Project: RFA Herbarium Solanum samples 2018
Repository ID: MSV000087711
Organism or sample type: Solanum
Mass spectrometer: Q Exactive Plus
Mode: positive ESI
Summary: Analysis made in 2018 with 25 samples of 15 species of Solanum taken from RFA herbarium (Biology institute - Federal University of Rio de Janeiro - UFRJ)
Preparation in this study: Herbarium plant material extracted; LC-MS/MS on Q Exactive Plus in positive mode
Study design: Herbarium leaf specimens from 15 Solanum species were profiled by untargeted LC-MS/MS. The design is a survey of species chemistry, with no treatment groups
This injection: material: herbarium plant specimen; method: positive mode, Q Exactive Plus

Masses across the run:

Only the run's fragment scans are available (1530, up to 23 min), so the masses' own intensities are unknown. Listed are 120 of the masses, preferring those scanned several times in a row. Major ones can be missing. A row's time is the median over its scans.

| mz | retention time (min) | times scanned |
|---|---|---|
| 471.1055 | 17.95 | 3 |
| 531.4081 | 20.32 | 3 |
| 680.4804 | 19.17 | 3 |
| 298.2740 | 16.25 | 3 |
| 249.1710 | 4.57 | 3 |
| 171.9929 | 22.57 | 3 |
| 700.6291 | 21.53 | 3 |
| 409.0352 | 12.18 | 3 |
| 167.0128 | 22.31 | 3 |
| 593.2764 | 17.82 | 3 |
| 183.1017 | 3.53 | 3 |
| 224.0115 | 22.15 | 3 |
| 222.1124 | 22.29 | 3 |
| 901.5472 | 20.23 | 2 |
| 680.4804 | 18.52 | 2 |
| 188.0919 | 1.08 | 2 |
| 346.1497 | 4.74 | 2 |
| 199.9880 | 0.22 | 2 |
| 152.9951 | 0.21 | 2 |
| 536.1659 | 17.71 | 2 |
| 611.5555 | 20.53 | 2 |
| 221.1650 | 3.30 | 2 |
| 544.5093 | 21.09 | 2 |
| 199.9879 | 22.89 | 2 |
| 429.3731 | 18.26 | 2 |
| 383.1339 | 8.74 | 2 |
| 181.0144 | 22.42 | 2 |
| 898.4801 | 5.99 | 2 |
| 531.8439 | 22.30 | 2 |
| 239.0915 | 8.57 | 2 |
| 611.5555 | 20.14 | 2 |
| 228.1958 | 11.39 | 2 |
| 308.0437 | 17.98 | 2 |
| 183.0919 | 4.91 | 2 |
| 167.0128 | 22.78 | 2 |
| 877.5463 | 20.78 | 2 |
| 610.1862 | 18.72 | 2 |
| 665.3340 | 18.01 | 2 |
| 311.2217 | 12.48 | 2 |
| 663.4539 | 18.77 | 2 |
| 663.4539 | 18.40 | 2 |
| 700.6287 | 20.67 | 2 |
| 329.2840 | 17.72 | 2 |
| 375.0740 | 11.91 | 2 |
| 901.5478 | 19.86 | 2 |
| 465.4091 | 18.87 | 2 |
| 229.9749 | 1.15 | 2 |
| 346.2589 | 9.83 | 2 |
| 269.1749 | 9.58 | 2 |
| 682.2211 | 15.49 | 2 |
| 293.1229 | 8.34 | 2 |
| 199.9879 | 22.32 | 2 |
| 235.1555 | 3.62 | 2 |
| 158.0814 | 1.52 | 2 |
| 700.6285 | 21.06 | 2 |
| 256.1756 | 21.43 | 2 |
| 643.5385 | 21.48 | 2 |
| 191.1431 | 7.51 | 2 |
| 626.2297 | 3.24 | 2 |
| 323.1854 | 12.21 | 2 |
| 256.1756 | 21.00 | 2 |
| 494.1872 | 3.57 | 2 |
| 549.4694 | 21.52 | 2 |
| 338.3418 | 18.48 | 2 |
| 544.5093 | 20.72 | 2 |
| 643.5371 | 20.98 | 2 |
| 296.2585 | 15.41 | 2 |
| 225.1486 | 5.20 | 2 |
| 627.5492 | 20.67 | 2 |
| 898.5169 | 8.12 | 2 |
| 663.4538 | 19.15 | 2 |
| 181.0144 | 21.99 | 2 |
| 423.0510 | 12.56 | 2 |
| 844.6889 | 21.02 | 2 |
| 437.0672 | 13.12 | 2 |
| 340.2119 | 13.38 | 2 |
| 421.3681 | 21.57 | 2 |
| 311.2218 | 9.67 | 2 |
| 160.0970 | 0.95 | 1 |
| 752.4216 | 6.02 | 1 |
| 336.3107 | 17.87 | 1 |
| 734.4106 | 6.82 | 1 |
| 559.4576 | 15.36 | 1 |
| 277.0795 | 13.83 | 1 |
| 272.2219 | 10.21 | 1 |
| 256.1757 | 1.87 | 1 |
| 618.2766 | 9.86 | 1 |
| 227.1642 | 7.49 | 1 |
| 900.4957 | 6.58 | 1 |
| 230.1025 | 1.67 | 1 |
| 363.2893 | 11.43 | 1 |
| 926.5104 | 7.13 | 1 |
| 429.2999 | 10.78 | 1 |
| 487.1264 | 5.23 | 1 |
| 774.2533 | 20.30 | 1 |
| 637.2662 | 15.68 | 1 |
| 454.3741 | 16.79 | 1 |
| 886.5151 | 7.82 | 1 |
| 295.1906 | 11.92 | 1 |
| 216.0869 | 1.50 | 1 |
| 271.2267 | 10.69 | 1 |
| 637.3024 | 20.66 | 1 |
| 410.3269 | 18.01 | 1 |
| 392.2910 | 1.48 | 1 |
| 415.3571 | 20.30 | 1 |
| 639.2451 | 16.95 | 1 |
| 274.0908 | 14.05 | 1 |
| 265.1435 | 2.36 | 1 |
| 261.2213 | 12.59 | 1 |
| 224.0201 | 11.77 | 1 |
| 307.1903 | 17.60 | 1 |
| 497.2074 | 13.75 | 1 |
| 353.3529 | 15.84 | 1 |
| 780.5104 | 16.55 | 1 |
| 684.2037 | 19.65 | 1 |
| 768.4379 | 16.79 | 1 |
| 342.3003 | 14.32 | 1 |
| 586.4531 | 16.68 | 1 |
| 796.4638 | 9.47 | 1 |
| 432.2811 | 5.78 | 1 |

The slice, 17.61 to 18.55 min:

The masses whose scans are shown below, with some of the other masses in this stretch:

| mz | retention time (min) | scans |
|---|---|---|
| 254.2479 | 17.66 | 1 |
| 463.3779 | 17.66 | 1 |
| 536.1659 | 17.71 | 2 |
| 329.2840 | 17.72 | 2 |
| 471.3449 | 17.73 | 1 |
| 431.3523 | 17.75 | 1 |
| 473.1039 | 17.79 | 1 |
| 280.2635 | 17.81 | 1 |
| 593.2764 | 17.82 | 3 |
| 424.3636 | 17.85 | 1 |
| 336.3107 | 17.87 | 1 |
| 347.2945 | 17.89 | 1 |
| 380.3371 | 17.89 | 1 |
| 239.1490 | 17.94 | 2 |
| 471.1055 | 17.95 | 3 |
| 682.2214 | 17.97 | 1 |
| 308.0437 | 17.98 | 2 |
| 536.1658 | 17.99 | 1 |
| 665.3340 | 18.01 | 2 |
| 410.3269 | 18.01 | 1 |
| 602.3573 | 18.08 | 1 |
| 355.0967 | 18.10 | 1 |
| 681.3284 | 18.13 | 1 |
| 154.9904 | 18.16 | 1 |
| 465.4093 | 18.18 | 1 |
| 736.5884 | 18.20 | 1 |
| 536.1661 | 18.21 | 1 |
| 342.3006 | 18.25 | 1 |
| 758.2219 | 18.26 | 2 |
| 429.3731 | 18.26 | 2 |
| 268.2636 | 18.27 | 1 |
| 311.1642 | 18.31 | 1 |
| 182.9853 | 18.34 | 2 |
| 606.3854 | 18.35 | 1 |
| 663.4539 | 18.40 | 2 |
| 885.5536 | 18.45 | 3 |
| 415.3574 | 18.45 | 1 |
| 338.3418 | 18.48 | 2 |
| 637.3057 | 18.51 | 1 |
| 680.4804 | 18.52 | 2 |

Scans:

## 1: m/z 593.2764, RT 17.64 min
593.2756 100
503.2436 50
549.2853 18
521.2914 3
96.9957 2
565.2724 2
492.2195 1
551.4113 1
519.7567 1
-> [M+H]+ of C35H36N4O5; best candidate, uncertain: C=CC1=C(C)c2cc3[nH]c(c4c5[nH]c(cc6nc(cc1n2)C(C)=C6CC)c(C)c5C(=O)OC4=O)C(CCC(=O)OCC)C3C.
Peaks: 593.2756: C35H37N4O5+ (precursor); 549.2853: C34H37N4O3+ (loss of CO2); 521.2914: C33H37N4O2+ (loss of C2O3); 503.2436: C32H31N4O2+ (loss of C3H6O3)
Chance of each structure for C35H36N4O5 [M+H]+: C=CC1=C(C)c2cc3[nH]c(c4c5[nH]c(cc6nc(cc1n2)C(C)=C6CC)c(C)c5C(=O)OC4=O)C(CCC(=O)OCC)C3C (50%); something else (50%)

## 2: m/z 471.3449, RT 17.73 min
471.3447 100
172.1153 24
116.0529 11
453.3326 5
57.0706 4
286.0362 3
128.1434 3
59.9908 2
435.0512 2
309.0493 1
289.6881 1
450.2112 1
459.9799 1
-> The ion is C28H48NaO4+. Another ion of the same compound would help confirm this.

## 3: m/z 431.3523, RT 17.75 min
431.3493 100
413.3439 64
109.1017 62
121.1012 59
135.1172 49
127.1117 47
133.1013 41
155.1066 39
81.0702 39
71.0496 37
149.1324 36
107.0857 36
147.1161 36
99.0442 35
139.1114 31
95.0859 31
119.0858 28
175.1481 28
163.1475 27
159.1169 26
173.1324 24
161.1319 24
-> Ion C28H47O3+, likely [M+H]+ of C28H46O3; structure open.
Peaks: 431.3493: C28H47O3+ (precursor); 175.1481: C13H19+; 173.1324: C13H17+; 163.1475: C12H19+; 161.1319: C12H17+; 159.1169: C12H15+; 155.1066: C9H15O2+; 149.1324: C11H17+; 147.1161: C11H15+; 139.1114: C9H15O+; 135.1172: C10H15+; 133.1013: C10H13+; 127.1117: C8H15O+; 121.1012: C9H13+; 119.0858: C9H11+; 109.1017: C8H13+; 107.0857: C8H11+; 99.0442: C5H7O2+; 95.0859: C7H11+; 81.0702: C6H9+; 71.0496: C4H7O+

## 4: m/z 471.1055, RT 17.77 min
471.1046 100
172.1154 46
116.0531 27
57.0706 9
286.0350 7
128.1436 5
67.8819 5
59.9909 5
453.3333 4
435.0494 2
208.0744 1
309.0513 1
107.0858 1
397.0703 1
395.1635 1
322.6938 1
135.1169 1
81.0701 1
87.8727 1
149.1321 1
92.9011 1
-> Reads as aluminium adduct ion (AlC17H25O12Na+).

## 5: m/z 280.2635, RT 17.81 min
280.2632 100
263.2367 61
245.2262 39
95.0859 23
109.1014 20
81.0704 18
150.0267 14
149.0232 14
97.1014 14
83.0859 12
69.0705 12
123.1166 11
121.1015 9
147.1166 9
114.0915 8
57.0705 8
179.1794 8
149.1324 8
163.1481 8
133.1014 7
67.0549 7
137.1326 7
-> Ion C18H34NO+, likely [M+H]+ of C18H33NO; structure open.
Peaks: 280.2632: C18H34NO+ (precursor); 263.2367: C18H31O+ (loss of NH3); 245.2262: C18H29+ (loss of H2O + NH3); 179.1794: C13H23+ (loss of C5H11NO); 163.1481: C12H19+ (loss of C6H15NO); 149.1324: C11H17+ (loss of C7H17NO); 147.1166: C11H15+; 137.1326: C10H17+ (loss of C8H17NO); 133.1014: C10H13+; 123.1166: C9H15+ (loss of C9H19NO); 121.1015: C9H13+ (loss of C9H21NO); 114.0915: C6H12NO+ (loss of C12H22); 109.1014: C8H13+ (loss of C10H21NO); 97.1014: C7H13+ (loss of C11H21NO); 95.0859: C7H11+ (loss of C11H23NO); 83.0859: C6H11+ (loss of C12H23NO); 81.0704: C6H9+ (loss of C12H25NO); 69.0705: C5H9+; 67.0549: C5H7+; 57.0705: C4H9+

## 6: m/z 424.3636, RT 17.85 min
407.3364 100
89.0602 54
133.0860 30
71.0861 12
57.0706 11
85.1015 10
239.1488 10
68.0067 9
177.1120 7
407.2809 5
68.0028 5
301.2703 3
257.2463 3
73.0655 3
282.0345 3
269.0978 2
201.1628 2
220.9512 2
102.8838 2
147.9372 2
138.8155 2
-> [M+NH4]+ of C22H46O6; probably Laureth-5, CCCCCCCCCCCCOCCOCCOCCOCCOCCO or a near isomer. Likely class: Organooxygen compounds.
Peaks: 407.3364: C22H47O6+ (loss of NH3); 239.1488: C10H23O6+ (loss of C12H27N); 85.1015: C6H13+; 71.0861: C5H11+; 57.0706: C4H9+

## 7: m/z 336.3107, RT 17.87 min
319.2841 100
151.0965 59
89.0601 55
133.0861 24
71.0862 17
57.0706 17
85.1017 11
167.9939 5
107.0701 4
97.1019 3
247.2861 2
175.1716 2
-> [M+NH4]+ of C18H38O4; probably Triethylene Glycol Monododecyl Ether, CCCCCCCCCCCCOCCOCCOCCO or a near isomer.
Peaks: 319.2841: C18H39O4+ (loss of NH3); 151.0965: C6H15O4+ (loss of C12H27N); 107.0701: C4H11O3+; 85.1017: C6H13+; 71.0862: C5H11+; 57.0706: C4H9+

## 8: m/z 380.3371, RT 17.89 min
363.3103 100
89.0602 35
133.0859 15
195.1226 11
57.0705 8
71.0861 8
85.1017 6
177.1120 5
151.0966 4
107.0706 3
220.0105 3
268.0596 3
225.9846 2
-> [M+NH4]+ of C20H42O5; probably 3,6,9,12-Tetraoxatetracosan-1-ol, CCCCCCCCCCCCOCCOCCOCCOCCO or a near isomer.
Peaks: 363.3103: C20H43O5+ (loss of NH3); 195.1226: C8H19O5+ (loss of C12H27N); 85.1017: C6H13+; 71.0861: C5H11+; 57.0705: C4H9+

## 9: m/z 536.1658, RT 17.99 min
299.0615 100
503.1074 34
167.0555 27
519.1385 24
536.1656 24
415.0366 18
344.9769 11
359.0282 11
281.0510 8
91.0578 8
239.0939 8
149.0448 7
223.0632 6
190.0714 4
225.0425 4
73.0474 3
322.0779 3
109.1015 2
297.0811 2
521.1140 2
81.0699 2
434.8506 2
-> Likely siloxane background ion.

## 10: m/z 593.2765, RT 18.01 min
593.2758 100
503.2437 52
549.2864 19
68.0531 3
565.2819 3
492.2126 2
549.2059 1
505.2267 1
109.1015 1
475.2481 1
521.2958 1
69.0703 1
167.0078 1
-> Ion C35H37N4O5+, likely [M+H]+ of C35H36N4O5; structure open.
Peaks: 593.2758: C35H37N4O5+ (precursor); 565.2819: C34H37N4O4+ (loss of CO); 549.2864: C34H37N4O3+ (loss of CO2); 503.2437: C32H31N4O2+ (loss of C3H6O3)
Chance of each structure for C35H36N4O5 [M+H]+: C=CC1=C(C)c2cc3[nH]c(c4c5[nH]c(cc6nc(cc1n2)C(C)=C6CC)c(C)c5C(=O)OC4=O)C(CCC(=O)OCC)C3C (50%); something else (50%)

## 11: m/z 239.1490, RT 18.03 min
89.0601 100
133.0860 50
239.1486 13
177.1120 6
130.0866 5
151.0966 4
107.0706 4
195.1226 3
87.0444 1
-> Likely pentaethylene glycol, OCCOCCOCCOCCOCCO (C10H22O6, [M+H]+).
Peaks: 239.1486: C10H23O6+ (precursor); 177.1120: C8H17O4+ from *CCOCCOCCOCCO; 151.0966: C6H15O4+ from *OCCOCCOCCO; 133.0860: C6H13O3+ from *CCOCCOCCO; 89.0601: C4H9O2+ from *CCOCCO
Chance of each structure for C10H22O6 [M+H]+: pentaethylene glycol, OCCOCCOCCOCCOCCO (90%); something else (10%)

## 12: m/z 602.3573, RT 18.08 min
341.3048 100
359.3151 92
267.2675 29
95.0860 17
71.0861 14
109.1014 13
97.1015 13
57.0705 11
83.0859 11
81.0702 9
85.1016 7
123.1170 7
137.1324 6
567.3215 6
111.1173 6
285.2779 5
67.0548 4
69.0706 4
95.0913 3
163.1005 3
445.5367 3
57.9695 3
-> A weak lead: SQMG 18:0, C27H52O11S, [M+NH4]+.
Peaks: 567.3215: C27H51O10S+ (loss of H2O + NH3); 359.3151: C21H43O4+; 341.3048: C21H41O3+; 267.2675: C18H35O+; 137.1324: C10H17+; 123.1170: C9H15+; 111.1173: C8H15+; 109.1014: C8H13+; 97.1015: C7H13+; 95.0860: C7H11+; 85.1016: C6H13+; 83.0859: C6H11+; 81.0702: C6H9+; 71.0861: C5H11+; 57.0705: C4H9+

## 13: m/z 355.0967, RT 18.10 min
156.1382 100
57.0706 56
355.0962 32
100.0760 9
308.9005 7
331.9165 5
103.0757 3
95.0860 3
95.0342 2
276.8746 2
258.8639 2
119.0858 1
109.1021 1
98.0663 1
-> Fragments with one fitting formula: 100.0760 C5H10NO+.

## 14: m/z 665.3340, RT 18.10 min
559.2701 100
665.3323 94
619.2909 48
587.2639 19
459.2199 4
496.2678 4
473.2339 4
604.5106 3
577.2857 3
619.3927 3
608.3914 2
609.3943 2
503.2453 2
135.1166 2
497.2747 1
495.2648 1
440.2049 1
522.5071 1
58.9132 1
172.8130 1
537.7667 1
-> Ion C39H45N4O6+, likely [M+H]+ of C39H44N4O6; structure open.
Peaks: 665.3323: C39H45N4O6+ (precursor); 619.2909: C37H39N4O5+ (loss of C2H6O); 587.2639: C36H35N4O4+; 559.2701: C35H35N4O3+ (loss of C4H10O3)

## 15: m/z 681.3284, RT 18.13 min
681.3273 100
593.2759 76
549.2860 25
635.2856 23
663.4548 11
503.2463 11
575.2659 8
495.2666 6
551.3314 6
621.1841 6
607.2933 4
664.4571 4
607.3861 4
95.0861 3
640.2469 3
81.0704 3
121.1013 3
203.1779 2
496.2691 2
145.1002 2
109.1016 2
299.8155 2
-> Mass differences fit C2H6O to 635.2856, C5H8O4 to 549.2860.

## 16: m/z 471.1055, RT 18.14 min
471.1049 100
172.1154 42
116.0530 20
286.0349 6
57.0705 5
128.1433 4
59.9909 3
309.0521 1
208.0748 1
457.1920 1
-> Reads as aluminium adduct ion (AlC17H25O12Na+).

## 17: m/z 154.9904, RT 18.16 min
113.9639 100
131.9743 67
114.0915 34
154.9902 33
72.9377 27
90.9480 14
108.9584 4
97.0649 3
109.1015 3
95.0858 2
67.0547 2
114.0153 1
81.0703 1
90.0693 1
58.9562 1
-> Likely inorganic or metal-containing ion.

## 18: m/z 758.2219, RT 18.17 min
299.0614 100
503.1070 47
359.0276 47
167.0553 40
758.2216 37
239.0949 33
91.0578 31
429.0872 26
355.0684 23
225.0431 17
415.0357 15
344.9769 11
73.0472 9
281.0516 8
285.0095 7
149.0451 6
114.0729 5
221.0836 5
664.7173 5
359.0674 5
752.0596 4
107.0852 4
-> Likely siloxane background ion.

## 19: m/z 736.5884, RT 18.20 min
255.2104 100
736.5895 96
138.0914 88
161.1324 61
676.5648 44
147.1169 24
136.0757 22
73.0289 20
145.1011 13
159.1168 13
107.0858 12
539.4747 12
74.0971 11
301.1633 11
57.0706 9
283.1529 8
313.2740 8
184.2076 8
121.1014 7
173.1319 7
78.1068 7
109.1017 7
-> Fragments with one fitting formula: 161.1324 C12H17+, 159.1168 C12H15+, 147.1169 C11H15+, 145.1011 C11H13+, 138.0914 C8H12NO+, 136.0757 C8H10NO+, 121.1014 C9H13+, 107.0858 C8H11+, 73.0289 C3H5O2+. Often a marker: 136.0757 (tyrosine immonium); isomers are possible.

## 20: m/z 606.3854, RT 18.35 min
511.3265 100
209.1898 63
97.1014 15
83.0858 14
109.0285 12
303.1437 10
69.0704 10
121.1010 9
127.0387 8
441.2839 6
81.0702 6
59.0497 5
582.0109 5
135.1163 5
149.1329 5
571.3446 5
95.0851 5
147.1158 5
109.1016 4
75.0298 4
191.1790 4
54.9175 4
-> Formula candidates: C30H56NO11+ 0.57. If C30H56NO11+: assigned ions: 511.3265 C28H47O8+, 441.2839 C24H41O7+, 303.1437 C14H23O7+, 209.1898 C14H25O+, 191.1790 C14H23+, 149.1329 C11H17+, 135.1163 C10H15+, 127.0387 C6H7O3+, 121.1010 C9H13+, 109.1016 C8H13+, 109.0285 C6H5O2+, 97.1014 C7H13+, 95.0851 C7H11+, 83.0858 C6H11+, 81.0702 C6H9+, 69.0704 C5H9+, 59.0497 C3H7O+.

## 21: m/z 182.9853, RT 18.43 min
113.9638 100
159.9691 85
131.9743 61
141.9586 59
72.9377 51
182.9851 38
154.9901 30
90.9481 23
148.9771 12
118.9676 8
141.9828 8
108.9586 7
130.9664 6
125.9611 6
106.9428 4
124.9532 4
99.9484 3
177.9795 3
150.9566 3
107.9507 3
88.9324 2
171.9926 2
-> Likely inorganic or metal-containing ion.

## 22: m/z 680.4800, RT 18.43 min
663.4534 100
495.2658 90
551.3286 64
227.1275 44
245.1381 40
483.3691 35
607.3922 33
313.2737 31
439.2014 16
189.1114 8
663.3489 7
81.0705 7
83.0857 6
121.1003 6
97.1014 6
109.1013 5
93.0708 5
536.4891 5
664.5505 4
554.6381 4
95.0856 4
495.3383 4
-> [M+NH4]+ of C42H63O4P; best candidate, uncertain: Tris(2,4-di-tert-butylphenyl)phosphate, CC(C)(C)c1ccc(OP(=O)(Oc2ccc(C(C)(C)C)cc2C(C)(C)C)Oc2ccc(C(C)(C)C)cc2C(C)(C)C)c(C(C)(C)C)c1.
Peaks: 663.4534: C42H64O4P+ (loss of NH3); 607.3922: C38H56O4P+ (loss of C4H11N); 551.3286: C34H48O4P+ (loss of C8H19N); 495.2658: C30H40O4P+ (loss of C12H27N); 121.1003: C9H13+; 109.1013: C8H13+; 97.1014: C7H13+; 95.0856: C7H11+; 93.0708: C7H9+; 83.0857: C6H11+; 81.0705: C6H9+
Chance of each structure for C42H63O4P [M+NH4]+: Tris(2,4-di-tert-butylphenyl)phosphate, CC(C)(C)c1ccc(OP(=O)(Oc2ccc(C(C)(C)C)cc2C(C)(C)C)Oc2ccc(C(C)(C)C)cc2C(C)(C)C)c(C(C)(C)C)c1 (67%); tris(3,5-ditert-butylphenyl) phosphate, CC(C)(C)c1cc(OP(=O)(Oc2cc(C(C)(C)C)cc(C(C)(C)C)c2)Oc2cc(C(C)(C)C)cc(C(C)(C)C)c2)cc(C(C)(C)C)c1 (4%); something else (29%)

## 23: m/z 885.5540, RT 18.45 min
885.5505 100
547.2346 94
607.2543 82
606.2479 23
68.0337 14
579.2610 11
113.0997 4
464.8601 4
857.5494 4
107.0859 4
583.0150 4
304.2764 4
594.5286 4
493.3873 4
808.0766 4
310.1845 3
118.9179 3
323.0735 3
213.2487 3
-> Tentatively Pheophytin-b, C=Cc1c(C)c2cc3nc(c4c5[nH]c(cc6nc(cc1[nH]2)C(C=O)=C6CC)c(C)c5C(=O)C4C(=O)OC)C(CCC(=O)OCC=C(C)CCCC(C)CCCC(C)CCCC(C)C)C3C or a related isomer (C55H72N4O6, [M+H]+).
Peaks: 885.5505: C55H73N4O6+ (precursor); 607.2543: C35H35N4O6+; 606.2479: C35H34N4O6+•; 579.2610: C34H35N4O5+; 547.2346: C33H31N4O4+; 107.0859: C8H11+

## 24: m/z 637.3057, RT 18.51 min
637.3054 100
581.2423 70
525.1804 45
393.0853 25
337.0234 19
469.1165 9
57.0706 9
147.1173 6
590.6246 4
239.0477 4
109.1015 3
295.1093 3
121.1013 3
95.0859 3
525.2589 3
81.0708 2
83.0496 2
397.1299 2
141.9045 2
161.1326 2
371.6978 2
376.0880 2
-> [M+H]+ of C33H50O8P2; best candidate, uncertain: CC(C)(C)c1ccc(OP2(=O)OCC3(CO2)COP(=O)(Oc2ccc(C(C)(C)C)cc2C(C)(C)C)OC3)c(C(C)(C)C)c1.
Peaks: 637.3054: C33H51O8P2+ (precursor); 581.2423: C29H43O8P2+ (loss of C4H8); 525.1804: C25H35O8P2+ (loss of C8H16); 469.1165: C21H27O8P2+ (loss of C12H24); 393.0853: C15H23O8P2+; 337.0234: C11H15O8P2+; 295.1093: C15H20O4P+; 239.0477: C11H12O4P+; 147.1173: C11H15+; 121.1013: C9H13+; 109.1015: C8H13+; 95.0859: C7H11+; 57.0706: C4H9+
Chance of each structure for C33H50O8P2 [M+H]+: CC(C)(C)c1ccc(OP2(=O)OCC3(CO2)COP(=O)(Oc2ccc(C(C)(C)C)cc2C(C)(C)C)OC3)c(C(C)(C)C)c1 (65%); something else (35%)

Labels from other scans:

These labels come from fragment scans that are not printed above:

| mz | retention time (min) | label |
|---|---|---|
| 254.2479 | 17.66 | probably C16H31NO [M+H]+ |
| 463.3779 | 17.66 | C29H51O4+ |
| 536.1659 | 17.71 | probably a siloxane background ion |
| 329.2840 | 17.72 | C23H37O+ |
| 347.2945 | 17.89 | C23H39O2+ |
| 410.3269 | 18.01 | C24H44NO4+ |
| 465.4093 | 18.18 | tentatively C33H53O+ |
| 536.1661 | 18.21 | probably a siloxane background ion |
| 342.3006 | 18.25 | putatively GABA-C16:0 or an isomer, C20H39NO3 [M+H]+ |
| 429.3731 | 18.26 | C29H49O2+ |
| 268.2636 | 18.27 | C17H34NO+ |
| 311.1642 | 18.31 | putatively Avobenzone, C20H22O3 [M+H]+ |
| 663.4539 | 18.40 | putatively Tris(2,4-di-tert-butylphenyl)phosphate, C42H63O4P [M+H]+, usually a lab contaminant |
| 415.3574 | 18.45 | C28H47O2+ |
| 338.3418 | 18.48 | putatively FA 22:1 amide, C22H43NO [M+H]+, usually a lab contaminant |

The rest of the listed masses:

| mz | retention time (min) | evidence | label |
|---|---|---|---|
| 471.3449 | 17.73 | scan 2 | probably C28H48NaO4+ |
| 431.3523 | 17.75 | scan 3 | probably C28H46O3 [M+H]+ |
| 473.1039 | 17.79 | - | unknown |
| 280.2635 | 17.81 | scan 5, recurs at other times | probably C18H33NO [M+H]+ (perhaps background, or a peak's tail) |
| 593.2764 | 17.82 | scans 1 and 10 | tentatively C=CC1=C(C)c2cc3[nH]c(c4c5[nH]c(cc6nc(cc1n2)C(C)=C6CC)c(C)c5C(=O)OC4=O)C(CCC(=O)OCC)C3C, C35H36N4O5 [M+H]+ |
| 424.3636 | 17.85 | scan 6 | likely Laureth-5 or an isomer, C22H46O6 [M+NH4]+, usually a lab contaminant |
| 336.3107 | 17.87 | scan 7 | likely Triethylene Glycol Monododecyl Ether or an isomer, C18H38O4 [M+NH4]+, usually a lab contaminant |
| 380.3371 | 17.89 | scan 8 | likely 3,6,9,12-Tetraoxatetracosan-1-ol or an isomer, C20H42O5 [M+NH4]+, usually a lab contaminant |
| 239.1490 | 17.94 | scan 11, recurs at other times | likely pentaethylene glycol, C10H22O6 [M+H]+, usually a lab contaminant (perhaps background, or a peak's tail) |
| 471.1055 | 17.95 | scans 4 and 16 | probably an aluminium adduct ion |
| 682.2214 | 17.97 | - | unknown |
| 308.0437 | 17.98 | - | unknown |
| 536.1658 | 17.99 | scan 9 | probably a siloxane background ion |
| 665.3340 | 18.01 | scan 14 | probably C39H44N4O6 [M+H]+ |
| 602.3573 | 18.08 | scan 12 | tentatively SQMG 18:0, C27H52O11S [M+NH4]+ |
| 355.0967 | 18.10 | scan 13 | unknown |
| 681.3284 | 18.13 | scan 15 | unknown |
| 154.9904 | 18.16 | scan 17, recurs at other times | probably an inorganic or metal-containing ion (perhaps background, or a peak's tail) |
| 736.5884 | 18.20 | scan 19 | unknown |
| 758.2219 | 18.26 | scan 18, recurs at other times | probably a siloxane background ion (perhaps background, or a peak's tail) |
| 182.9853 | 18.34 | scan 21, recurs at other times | probably an inorganic or metal-containing ion (perhaps background, or a peak's tail) |
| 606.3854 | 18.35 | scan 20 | unknown |
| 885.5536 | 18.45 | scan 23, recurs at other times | tentatively Pheophytin-b or an isomer, C55H72N4O6 [M+H]+ (perhaps background, or a peak's tail) |
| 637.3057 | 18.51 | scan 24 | tentatively CC(C)(C)c1ccc(OP2(=O)OCC3(CO2)COP(=O)(Oc2ccc(C(C)(C)C)cc2C(C)(C)C)OC3)c(C(C)(C)C)c1, C33H50O8P2 [M+H]+, usually a lab contaminant |
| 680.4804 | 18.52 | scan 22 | tentatively Tris(2,4-di-tert-butylphenyl)phosphate, C42H63O4P [M+NH4]+, usually a lab contaminant |